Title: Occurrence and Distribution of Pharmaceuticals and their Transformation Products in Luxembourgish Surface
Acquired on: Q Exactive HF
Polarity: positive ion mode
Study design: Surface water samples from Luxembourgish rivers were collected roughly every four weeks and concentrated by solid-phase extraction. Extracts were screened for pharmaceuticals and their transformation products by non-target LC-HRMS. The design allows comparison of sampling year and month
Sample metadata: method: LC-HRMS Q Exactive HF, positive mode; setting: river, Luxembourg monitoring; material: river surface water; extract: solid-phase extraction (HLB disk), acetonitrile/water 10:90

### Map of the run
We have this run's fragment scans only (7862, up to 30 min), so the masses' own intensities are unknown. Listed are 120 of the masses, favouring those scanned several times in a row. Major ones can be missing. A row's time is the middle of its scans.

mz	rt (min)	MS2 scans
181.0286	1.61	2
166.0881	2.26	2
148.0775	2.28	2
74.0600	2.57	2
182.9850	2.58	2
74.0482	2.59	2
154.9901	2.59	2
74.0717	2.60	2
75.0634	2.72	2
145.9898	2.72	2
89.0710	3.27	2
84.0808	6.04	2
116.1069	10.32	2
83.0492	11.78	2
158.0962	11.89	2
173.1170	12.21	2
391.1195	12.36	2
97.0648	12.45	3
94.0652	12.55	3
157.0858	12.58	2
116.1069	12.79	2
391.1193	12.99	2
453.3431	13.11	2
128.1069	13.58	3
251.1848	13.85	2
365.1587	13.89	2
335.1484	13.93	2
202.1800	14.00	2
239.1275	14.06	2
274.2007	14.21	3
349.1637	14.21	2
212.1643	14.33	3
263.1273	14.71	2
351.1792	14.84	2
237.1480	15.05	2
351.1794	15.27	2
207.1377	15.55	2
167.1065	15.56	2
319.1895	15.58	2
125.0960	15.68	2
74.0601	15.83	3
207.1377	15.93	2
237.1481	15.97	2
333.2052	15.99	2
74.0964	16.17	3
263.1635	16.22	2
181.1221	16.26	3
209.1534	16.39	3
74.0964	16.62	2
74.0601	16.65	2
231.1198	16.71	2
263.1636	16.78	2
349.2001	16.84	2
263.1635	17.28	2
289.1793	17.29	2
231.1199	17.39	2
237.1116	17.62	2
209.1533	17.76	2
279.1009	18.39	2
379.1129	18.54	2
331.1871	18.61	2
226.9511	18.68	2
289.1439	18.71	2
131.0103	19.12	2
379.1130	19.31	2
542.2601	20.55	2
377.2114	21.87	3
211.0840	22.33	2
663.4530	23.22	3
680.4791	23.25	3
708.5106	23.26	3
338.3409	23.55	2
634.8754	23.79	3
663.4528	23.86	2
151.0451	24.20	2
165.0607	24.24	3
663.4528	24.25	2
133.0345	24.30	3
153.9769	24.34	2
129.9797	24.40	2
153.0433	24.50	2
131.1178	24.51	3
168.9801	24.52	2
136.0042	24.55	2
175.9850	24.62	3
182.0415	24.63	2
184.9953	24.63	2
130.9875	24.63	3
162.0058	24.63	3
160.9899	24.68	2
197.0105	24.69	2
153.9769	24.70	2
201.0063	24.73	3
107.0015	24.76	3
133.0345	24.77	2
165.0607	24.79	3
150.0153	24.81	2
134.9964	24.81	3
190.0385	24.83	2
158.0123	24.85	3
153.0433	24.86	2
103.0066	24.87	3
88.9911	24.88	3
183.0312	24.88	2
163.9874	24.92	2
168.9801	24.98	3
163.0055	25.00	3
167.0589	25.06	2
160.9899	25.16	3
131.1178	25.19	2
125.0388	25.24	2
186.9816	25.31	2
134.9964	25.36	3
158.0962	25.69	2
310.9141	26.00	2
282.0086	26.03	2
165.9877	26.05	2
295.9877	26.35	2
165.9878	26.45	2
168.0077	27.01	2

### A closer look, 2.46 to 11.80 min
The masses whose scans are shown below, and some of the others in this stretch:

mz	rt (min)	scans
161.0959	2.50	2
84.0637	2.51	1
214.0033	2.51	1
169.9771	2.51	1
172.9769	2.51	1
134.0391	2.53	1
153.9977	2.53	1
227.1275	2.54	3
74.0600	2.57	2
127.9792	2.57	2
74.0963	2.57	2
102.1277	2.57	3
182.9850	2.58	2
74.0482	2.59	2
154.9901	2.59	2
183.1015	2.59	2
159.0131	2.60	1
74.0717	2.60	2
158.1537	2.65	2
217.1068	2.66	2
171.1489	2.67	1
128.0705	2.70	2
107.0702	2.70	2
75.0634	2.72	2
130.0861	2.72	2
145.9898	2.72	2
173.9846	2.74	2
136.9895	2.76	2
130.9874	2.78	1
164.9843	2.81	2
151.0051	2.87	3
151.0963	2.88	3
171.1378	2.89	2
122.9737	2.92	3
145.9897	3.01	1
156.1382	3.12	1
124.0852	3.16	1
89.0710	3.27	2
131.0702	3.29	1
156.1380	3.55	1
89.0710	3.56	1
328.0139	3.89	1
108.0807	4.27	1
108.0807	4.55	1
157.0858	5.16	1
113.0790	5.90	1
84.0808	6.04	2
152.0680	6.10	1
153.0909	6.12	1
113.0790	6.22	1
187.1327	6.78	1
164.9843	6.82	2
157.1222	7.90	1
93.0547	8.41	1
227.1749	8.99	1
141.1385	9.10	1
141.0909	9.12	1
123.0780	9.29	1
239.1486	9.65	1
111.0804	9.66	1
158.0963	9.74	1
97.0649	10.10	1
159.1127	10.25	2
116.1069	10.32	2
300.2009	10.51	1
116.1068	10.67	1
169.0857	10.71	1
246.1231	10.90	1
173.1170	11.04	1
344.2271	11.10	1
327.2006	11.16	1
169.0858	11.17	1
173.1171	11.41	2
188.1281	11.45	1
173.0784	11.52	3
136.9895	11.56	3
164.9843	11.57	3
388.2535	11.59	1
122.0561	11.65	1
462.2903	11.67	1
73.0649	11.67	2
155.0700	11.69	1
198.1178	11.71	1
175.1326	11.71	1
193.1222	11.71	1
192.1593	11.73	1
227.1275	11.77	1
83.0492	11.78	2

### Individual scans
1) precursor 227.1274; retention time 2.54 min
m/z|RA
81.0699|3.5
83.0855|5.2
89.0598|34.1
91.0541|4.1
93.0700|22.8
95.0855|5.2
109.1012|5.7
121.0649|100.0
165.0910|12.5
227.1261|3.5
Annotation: C12H19O4+; most likely C12H18O4 as [M+H]+. No structure assigned. (p = 0.82).
Peak formulas, by exact mass:
- 227.1261 C12H19O4+ precursor
- 165.0910 C10H13O2+ (C2H6O2 lost)
- 121.0649 C8H9O+
- 109.1012 C8H13+
- 95.0855 C7H11+
- 93.0700 C7H9+
- 91.0541 C7H7+
- 89.0598 C4H9O2+
- 83.0855 C6H11+
Ranked candidates for C12H18O4 [M+H]+:
- 2-[2-(2-phenoxyethoxy)ethoxy]ethanol, OCCOCCOCCOc1ccccc1 (43%)
- other (57%)

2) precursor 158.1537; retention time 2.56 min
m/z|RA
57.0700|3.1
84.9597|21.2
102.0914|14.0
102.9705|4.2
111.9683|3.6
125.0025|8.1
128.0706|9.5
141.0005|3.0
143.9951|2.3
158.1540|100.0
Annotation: Best ion formula, uncertain: C9H20NO+. A better scan would help confirm this.

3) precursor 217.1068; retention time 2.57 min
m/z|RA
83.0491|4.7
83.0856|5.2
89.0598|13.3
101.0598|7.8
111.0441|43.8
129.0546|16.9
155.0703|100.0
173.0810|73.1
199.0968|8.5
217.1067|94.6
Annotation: [M+H]+ of C10H16O5; a weak lead is Lactone G (AA-DEG), O=C1CCCCC(=O)OCCOCCO1 or something close to it. (p = 0.62).
Peak formulas, by exact mass:
- 217.1067 C10H17O5+ precursor
- 199.0968 C10H15O4+ (H2O lost)
- 173.0810 C8H13O4+ (C2H4O lost)
- 155.0703 C8H11O3+ (C2H6O2 lost)
- 129.0546 C6H9O3+ (C4H8O2 lost)
- 111.0441 C6H7O2+
- 101.0598 C5H9O2+
- 89.0598 C4H9O2+
- 83.0856 C6H11+
- 83.0491 C5H7O+
Ranked candidates for C10H16O5 [M+H]+:
- Lactone G (AA-DEG), O=C1CCCCC(=O)OCCOCCO1 (47%)
- other (53%)

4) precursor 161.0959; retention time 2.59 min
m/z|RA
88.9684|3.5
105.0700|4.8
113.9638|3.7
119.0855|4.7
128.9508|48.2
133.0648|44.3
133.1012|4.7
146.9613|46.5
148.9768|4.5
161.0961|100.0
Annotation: Best ion formula, uncertain: C11H13O+.

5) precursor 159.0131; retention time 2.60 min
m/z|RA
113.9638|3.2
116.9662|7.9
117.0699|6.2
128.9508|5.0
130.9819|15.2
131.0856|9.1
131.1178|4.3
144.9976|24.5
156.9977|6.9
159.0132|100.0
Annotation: Mass differences fit C2H4 to 130.9819, C3H6 to 116.9662. No confident formula. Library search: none.

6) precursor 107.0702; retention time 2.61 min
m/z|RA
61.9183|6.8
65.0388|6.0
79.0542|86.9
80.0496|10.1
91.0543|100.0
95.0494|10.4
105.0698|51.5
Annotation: The ion is C4H11O3+. A better scan would help confirm this.

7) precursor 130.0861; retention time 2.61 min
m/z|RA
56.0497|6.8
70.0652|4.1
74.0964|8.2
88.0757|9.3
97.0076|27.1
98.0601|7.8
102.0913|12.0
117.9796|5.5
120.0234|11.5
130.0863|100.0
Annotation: The ion is C6H12NO2+.

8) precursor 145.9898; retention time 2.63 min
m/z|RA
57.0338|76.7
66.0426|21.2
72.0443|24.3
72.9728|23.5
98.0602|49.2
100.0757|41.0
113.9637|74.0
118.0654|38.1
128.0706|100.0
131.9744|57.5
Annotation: Mass differences fit CH4O to 113.9637. No confident formula. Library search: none.

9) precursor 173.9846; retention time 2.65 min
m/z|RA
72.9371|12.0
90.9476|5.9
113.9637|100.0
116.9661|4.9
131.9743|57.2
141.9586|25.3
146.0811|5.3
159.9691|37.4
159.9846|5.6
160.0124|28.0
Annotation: Likely inorganic or metal-containing ion. (p = 0.80)

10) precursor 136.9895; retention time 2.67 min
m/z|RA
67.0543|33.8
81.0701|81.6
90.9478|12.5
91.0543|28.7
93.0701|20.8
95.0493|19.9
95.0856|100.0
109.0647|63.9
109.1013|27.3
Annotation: Likely iron adduct ion: FeC2H9O3+. A better scan would help confirm this. (p = 0.95)

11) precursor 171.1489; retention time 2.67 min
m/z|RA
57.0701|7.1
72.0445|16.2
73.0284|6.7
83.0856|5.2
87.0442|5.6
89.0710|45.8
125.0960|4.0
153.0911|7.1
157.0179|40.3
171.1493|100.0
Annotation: [M+H]+ of C9H18N2O; a weak lead is 3-Cyclohexyl-1,1-dimethylurea, CN(C)C(=O)NC1CCCCC1 or something close to it. (p = 0.57).
Peak formulas, by exact mass:
- 171.1493 C9H19N2O+ precursor
- 125.0960 C8H13O+ (CH6N2 lost)
- 89.0710 C3H9N2O+ (C6H10 lost)
- 83.0856 C6H11+ (C3H8N2O lost)
- 72.0445 C3H6NO+ (C6H13N lost)
- 57.0701 C4H9+
Ranked candidates for C9H18N2O [M+H]+:
- 3-Cyclohexyl-1,1-dimethylurea, CN(C)C(=O)NC1CCCCC1 (29%)
- other (71%)

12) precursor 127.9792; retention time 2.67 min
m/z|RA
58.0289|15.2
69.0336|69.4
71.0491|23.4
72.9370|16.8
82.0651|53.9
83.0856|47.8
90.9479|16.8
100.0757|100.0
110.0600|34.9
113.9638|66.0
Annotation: Likely iron adduct ion: FeC3H6NO+. A better scan would help confirm this. (p = 0.95)

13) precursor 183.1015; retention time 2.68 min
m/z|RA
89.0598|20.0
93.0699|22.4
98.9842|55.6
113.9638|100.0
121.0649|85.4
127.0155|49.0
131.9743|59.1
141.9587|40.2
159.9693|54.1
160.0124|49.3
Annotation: C10H15O3+; most likely C10H14O3 as [M+H]+. No structure assigned. Some main peaks are unassigned, so the spectrum may be mixed.

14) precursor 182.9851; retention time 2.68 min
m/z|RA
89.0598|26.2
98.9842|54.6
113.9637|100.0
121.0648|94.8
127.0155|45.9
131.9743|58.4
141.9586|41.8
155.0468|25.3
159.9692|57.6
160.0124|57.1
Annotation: Likely iron adduct ion: FeC5H7N2O2+. (p = 0.93)

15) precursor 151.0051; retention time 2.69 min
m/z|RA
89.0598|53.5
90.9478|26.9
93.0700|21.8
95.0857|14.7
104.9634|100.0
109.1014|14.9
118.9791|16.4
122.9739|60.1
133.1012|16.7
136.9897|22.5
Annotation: Likely inorganic or metal-containing ion. (p = 0.80)

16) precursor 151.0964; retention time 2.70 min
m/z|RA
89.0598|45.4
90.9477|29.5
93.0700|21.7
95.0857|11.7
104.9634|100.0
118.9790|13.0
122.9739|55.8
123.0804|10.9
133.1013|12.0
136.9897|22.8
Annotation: C6H15O4+; most likely C6H14O4 as [M+H]+. No structure assigned. Some main peaks are unassigned, so the spectrum may be mixed.

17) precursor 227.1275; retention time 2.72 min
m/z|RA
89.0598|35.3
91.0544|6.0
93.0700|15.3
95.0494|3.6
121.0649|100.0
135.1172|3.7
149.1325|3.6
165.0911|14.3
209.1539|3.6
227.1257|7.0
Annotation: C12H19O4+; most likely C12H18O4 as [M+H]+. No structure assigned. (p = 0.80).
Peak formulas, by exact mass:
- 227.1257 C12H19O4+ precursor
- 165.0911 C10H13O2+ (C2H6O2 lost)
- 121.0649 C8H9O+
- 93.0700 C7H9+
- 91.0544 C7H7+
- 89.0598 C4H9O2+
Ranked candidates for C12H18O4 [M+H]+:
- 2-[2-(2-phenoxyethoxy)ethoxy]ethanol, OCCOCCOCCOc1ccccc1 (43%)
- other (57%)

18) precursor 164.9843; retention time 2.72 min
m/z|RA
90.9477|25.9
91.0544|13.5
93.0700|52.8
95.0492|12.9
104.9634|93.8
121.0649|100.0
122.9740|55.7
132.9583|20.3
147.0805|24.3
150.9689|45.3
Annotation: Likely iron adduct ion: FeC3H9O4+. (p = 0.97)

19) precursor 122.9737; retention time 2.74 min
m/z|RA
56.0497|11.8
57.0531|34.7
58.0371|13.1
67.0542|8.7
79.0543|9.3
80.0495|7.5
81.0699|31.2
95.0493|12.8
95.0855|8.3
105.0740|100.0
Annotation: No confident formula. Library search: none.

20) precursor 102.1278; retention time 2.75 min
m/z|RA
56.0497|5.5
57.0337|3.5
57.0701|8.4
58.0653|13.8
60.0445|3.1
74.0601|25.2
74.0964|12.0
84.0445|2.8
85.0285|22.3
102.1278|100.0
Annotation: The ion is C6H16N+.

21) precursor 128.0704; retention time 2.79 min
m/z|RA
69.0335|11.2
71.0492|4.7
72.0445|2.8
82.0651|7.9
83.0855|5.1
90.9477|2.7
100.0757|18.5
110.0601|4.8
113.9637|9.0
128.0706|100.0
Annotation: C6H10NO2+; most likely C6H9NO2 as [M+H]+. No structure assigned. (p = 0.84).
Peak formulas, by exact mass:
- 128.0706 C6H10NO2+ precursor
- 110.0601 C6H8NO+ (H2O lost)
- 100.0757 C5H10NO+ (CO lost)
- 82.0651 C5H8N+ (CH2O2 lost)
- 72.0445 C3H6NO+ (C3H4O lost)
- 71.0492 C4H7O+ (C2H3NO lost)
- 69.0335 C4H5O+ (C2H5NO lost)

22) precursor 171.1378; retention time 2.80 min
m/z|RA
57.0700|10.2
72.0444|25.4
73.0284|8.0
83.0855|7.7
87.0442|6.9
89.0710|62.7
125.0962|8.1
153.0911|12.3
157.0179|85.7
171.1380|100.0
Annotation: C10H19O2+; most likely C10H18O2 as [M+H]+. No structure assigned.

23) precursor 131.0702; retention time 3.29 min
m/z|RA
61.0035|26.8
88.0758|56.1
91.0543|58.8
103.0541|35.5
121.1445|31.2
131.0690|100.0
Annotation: Best ion formula, uncertain: C6H11O3+.

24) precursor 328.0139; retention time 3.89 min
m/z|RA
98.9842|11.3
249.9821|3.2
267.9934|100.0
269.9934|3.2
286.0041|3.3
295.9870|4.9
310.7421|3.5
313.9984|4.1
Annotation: Mass differences fit C2H4O2 to 267.9934. Tentative formulas, best first: C14H12Cl2NO4+, score 0.12. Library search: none.

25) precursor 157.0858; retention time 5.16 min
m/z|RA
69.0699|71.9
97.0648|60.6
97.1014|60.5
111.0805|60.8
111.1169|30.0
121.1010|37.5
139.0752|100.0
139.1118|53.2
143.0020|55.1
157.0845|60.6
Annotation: The ion is C8H13O3+. (p = 0.99).
Peak formulas, by exact mass:
- 157.0845 C8H13O3+ precursor
- 139.0752 C8H11O2+ (H2O lost)
- 111.0805 C7H11O+ (CH2O2 lost)
- 97.0648 C6H9O+ (C2H4O2 lost)
- 69.0699 C5H9+ (C3H4O3 lost)

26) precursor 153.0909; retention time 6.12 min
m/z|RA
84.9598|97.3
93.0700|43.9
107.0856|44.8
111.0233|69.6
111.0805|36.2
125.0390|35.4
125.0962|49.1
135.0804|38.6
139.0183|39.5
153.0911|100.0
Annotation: The ion is C9H13O2+. (p = 0.98).
Peak formulas, by exact mass:
- 153.0911 C9H13O2+ precursor
- 135.0804 C9H11O+ (H2O lost)
- 125.0962 C8H13O+ (CO lost)
- 111.0805 C7H11O+ (C2H2O lost)
- 107.0856 C8H11+ (CH2O2 lost)
- 93.0700 C7H9+ (C2H4O2 lost)

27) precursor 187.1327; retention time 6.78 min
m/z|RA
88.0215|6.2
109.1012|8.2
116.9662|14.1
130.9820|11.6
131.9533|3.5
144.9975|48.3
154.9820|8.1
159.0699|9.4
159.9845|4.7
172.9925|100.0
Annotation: Best ion formula, uncertain: C10H19O3+. Another ion of the same compound would help confirm this. Some main peaks are unassigned, so the spectrum may be mixed.

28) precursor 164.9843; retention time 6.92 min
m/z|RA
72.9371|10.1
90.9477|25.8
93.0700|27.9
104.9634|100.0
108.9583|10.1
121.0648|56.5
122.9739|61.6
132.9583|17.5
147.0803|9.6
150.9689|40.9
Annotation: Likely iron adduct ion: FeC3H9O4+. (p = 0.97)

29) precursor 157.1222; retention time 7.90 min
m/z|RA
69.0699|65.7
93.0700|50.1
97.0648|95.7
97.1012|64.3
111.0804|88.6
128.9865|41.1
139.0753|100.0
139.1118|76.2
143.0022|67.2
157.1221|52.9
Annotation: C9H17O2+; most likely C9H16O2 as [M+H]+. No structure assigned. (p = 0.96).
Peak formulas, by exact mass:
- 157.1221 C9H17O2+ precursor
- 139.1118 C9H15O+ (H2O lost)
- 111.0804 C7H11O+ (C2H6O lost)
- 97.1012 C7H13+ (C2H4O2 lost)
- 97.0648 C6H9O+ (C3H8O lost)
- 93.0700 C7H9+
- 69.0699 C5H9+ (C4H8O2 lost)

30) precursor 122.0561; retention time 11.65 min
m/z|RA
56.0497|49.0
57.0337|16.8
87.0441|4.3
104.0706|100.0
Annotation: Fragments with one fitting formula: 57.0337 C3H5O+, 56.0497 C3H6N+. No confident formula. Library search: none.

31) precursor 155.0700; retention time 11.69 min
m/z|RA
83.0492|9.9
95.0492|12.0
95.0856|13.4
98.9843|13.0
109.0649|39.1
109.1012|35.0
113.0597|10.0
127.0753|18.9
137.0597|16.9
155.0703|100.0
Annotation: Best ion formula, uncertain: C8H11O3+. May be an in-source fragment. (p = 0.87).
Peak formulas, by exact mass:
- 155.0703 C8H11O3+ precursor
- 137.0597 C8H9O2+ (H2O lost)
- 127.0753 C7H11O2+ (CO lost)
- 113.0597 C6H9O2+ (C2H2O lost)
- 109.0649 C7H9O+ (CH2O2 lost)
- 95.0492 C6H7O+ (C2H4O2 lost)
- 83.0492 C5H7O+ (C3H4O2 lost)

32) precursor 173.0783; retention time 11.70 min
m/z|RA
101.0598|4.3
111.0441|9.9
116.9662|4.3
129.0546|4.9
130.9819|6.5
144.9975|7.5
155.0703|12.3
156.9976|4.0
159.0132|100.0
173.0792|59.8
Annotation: Best ion formula, uncertain: C6H14NaO4+. Another ion of the same compound would help confirm this. Some main peaks are unassigned, so the spectrum may be mixed.

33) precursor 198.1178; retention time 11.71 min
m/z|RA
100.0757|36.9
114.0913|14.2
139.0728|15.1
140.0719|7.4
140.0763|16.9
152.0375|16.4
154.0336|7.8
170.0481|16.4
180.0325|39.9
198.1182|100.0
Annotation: Best ion formula, uncertain: C9H18NaO3+. The selected precursor is its M+1 isotope peak.

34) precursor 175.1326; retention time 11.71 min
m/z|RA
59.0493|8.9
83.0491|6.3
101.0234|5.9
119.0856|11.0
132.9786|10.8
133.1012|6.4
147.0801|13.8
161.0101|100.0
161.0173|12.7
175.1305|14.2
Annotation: Best ion formula, uncertain: C9H19O3+. Another ion of the same compound would help confirm this.

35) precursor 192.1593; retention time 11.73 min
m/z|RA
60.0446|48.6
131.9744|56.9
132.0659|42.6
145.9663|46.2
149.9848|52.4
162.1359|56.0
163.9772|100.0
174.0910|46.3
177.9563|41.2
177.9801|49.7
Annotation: Best ion formula, uncertain: C9H22NO3+. A better scan would help confirm this.

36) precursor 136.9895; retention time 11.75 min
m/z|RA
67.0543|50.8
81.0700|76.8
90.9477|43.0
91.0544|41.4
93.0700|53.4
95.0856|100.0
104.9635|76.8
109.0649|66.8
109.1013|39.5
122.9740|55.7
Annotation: Likely iron adduct ion: FeC2H9O3+. A better scan would help confirm this. (p = 0.95)

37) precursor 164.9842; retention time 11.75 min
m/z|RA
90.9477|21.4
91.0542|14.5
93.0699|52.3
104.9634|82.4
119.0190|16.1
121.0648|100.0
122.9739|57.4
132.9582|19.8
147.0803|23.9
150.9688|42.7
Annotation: Likely iron adduct ion: FeC3H9O4+. (p = 0.97)

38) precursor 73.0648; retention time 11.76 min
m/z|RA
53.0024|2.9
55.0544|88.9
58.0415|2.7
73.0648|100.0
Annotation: C4H9O+; most likely C4H8O as [M+H]+. No structure assigned. (p = 0.95). Likely class: Organooxygen compounds.
Peak formulas, by exact mass:
- 73.0648 C4H9O+ precursor
- 55.0544 C4H7+ (H2O lost)
Ranked candidates for C4H8O [M+H]+:
- Butanone, CCC(C)=O (47%)
- 2-methylpropanal, CC(C)C=O (11%)
- other (42%)

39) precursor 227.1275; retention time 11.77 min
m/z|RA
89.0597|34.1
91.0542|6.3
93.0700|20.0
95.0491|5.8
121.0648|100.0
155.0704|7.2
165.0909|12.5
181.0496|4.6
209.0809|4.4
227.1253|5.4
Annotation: C12H19O4+; most likely C12H18O4 as [M+H]+. No structure assigned. (p = 0.80).
Peak formulas, by exact mass:
- 227.1253 C12H19O4+ precursor
- 165.0909 C10H13O2+ (C2H6O2 lost)
- 155.0704 C8H11O3+ (C4H8O lost)
- 121.0648 C8H9O+
- 95.0491 C6H7O+
- 93.0700 C7H9+
- 91.0542 C7H7+
- 89.0597 C4H9O2+
Ranked candidates for C12H18O4 [M+H]+:
- 2-[2-(2-phenoxyethoxy)ethoxy]ethanol, OCCOCCOCCOc1ccccc1 (42%)
- other (58%)

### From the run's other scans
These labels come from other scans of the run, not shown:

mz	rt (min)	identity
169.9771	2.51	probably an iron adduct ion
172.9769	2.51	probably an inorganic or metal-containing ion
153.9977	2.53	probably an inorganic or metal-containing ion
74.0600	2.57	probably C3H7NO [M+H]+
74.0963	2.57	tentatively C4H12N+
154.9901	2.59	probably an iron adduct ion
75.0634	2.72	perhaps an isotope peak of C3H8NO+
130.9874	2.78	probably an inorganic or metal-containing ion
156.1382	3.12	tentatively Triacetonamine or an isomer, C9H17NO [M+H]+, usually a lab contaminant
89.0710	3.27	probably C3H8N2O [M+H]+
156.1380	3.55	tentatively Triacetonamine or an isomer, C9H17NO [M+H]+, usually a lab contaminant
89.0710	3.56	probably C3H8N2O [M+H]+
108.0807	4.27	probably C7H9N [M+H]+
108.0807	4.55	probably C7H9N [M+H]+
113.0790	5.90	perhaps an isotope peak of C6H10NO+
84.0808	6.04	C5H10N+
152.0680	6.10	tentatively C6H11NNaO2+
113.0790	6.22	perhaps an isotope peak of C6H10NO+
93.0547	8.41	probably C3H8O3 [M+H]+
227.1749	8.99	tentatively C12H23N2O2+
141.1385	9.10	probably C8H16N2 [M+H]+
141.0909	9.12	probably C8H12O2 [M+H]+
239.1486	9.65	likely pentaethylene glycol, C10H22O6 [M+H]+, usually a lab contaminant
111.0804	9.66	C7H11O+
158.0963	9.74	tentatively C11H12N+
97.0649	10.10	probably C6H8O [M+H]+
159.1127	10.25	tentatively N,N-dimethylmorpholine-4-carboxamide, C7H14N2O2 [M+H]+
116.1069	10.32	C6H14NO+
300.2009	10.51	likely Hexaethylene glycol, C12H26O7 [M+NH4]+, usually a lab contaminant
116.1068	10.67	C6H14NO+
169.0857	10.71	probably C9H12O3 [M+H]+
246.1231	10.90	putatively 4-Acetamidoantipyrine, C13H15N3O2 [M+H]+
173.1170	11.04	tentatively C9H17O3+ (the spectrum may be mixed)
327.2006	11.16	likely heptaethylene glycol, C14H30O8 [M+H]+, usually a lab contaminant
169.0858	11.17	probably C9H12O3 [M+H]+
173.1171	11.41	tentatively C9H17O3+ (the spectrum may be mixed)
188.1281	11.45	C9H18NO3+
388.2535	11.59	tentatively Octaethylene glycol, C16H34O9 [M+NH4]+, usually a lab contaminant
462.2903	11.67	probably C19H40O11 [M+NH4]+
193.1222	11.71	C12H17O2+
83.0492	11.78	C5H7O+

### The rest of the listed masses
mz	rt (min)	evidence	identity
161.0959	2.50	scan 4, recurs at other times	tentatively C11H13O+ (perhaps background, or a peak's tail)
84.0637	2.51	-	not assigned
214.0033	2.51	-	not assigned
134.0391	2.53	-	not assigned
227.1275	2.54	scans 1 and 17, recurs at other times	probably C12H18O4 [M+H]+ (perhaps background, or a peak's tail)
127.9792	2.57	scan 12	probably an iron adduct ion
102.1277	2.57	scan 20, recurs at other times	probably C6H16N+ (perhaps background, or a peak's tail)
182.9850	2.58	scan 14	probably an iron adduct ion
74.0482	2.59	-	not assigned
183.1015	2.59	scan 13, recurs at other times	probably C10H14O3 [M+H]+ (the spectrum may be mixed) (perhaps background, or a peak's tail)
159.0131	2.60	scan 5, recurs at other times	not assigned (perhaps background, or a peak's tail)
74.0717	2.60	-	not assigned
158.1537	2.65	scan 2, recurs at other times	tentatively C9H20NO+ (perhaps background, or a peak's tail)
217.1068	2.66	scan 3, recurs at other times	tentatively Lactone G (AA-DEG) or an isomer, C10H16O5 [M+H]+, usually a lab contaminant (perhaps background, or a peak's tail)
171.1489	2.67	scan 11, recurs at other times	tentatively 3-Cyclohexyl-1,1-dimethylurea or an isomer, C9H18N2O [M+H]+ (perhaps background, or a peak's tail)
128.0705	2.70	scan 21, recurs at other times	probably C6H9NO2 [M+H]+ (perhaps background, or a peak's tail)
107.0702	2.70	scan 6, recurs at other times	probably C4H11O3+ (perhaps background, or a peak's tail)
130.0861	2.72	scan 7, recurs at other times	probably C6H12NO2+ (perhaps background, or a peak's tail)
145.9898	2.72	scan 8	not assigned
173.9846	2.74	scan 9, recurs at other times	probably an inorganic or metal-containing ion (perhaps background, or a peak's tail)
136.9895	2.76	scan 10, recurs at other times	probably an iron adduct ion (perhaps background, or a peak's tail)
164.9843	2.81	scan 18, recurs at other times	probably an iron adduct ion (perhaps background, or a peak's tail)
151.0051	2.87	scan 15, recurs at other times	probably an inorganic or metal-containing ion (perhaps background, or a peak's tail)
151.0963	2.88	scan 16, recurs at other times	probably C6H14O4 [M+H]+ (the spectrum may be mixed) (perhaps background, or a peak's tail)
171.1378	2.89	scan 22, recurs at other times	probably C10H18O2 [M+H]+ (perhaps background, or a peak's tail)
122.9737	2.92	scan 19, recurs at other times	not assigned (perhaps background, or a peak's tail)
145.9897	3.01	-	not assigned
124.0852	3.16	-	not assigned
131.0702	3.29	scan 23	tentatively C6H11O3+
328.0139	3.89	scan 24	not assigned
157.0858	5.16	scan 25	C8H13O3+
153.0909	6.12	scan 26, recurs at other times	C9H13O2+ (perhaps background, or a peak's tail)
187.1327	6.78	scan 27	tentatively C10H19O3+ (the spectrum may be mixed)
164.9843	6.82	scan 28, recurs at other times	probably an iron adduct ion (perhaps background, or a peak's tail)
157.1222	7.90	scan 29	probably C9H16O2 [M+H]+
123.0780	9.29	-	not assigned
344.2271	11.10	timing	probably [M+NH4]+ of the molecule that gives 327.2006 (likely heptaethylene glycol), usually a lab contaminant
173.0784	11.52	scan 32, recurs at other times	tentatively C6H14NaO4+ (the spectrum may be mixed) (perhaps background, or a peak's tail)
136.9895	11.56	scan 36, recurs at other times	probably an iron adduct ion (perhaps background, or a peak's tail)
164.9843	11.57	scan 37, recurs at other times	probably an iron adduct ion (perhaps background, or a peak's tail)
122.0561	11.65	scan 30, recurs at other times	not assigned (perhaps background, or a peak's tail)
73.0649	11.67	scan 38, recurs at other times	probably C4H8O [M+H]+ (perhaps background, or a peak's tail)
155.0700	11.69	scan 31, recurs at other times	tentatively C8H11O3+ (perhaps background, or a peak's tail)
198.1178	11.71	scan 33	perhaps an isotope peak of C9H18NaO3+
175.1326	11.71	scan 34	tentatively C9H19O3+
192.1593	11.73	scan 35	tentatively C9H22NO3+
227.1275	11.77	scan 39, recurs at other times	probably C12H18O4 [M+H]+ (perhaps background, or a peak's tail)

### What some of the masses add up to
- At 11.16 min, 2 masses probably come from one molecule, likely heptaethylene glycol (C14H30O8), usually a lab contaminant: 327.2006 [M+H]+ and 344.2271 [M+NH4]+.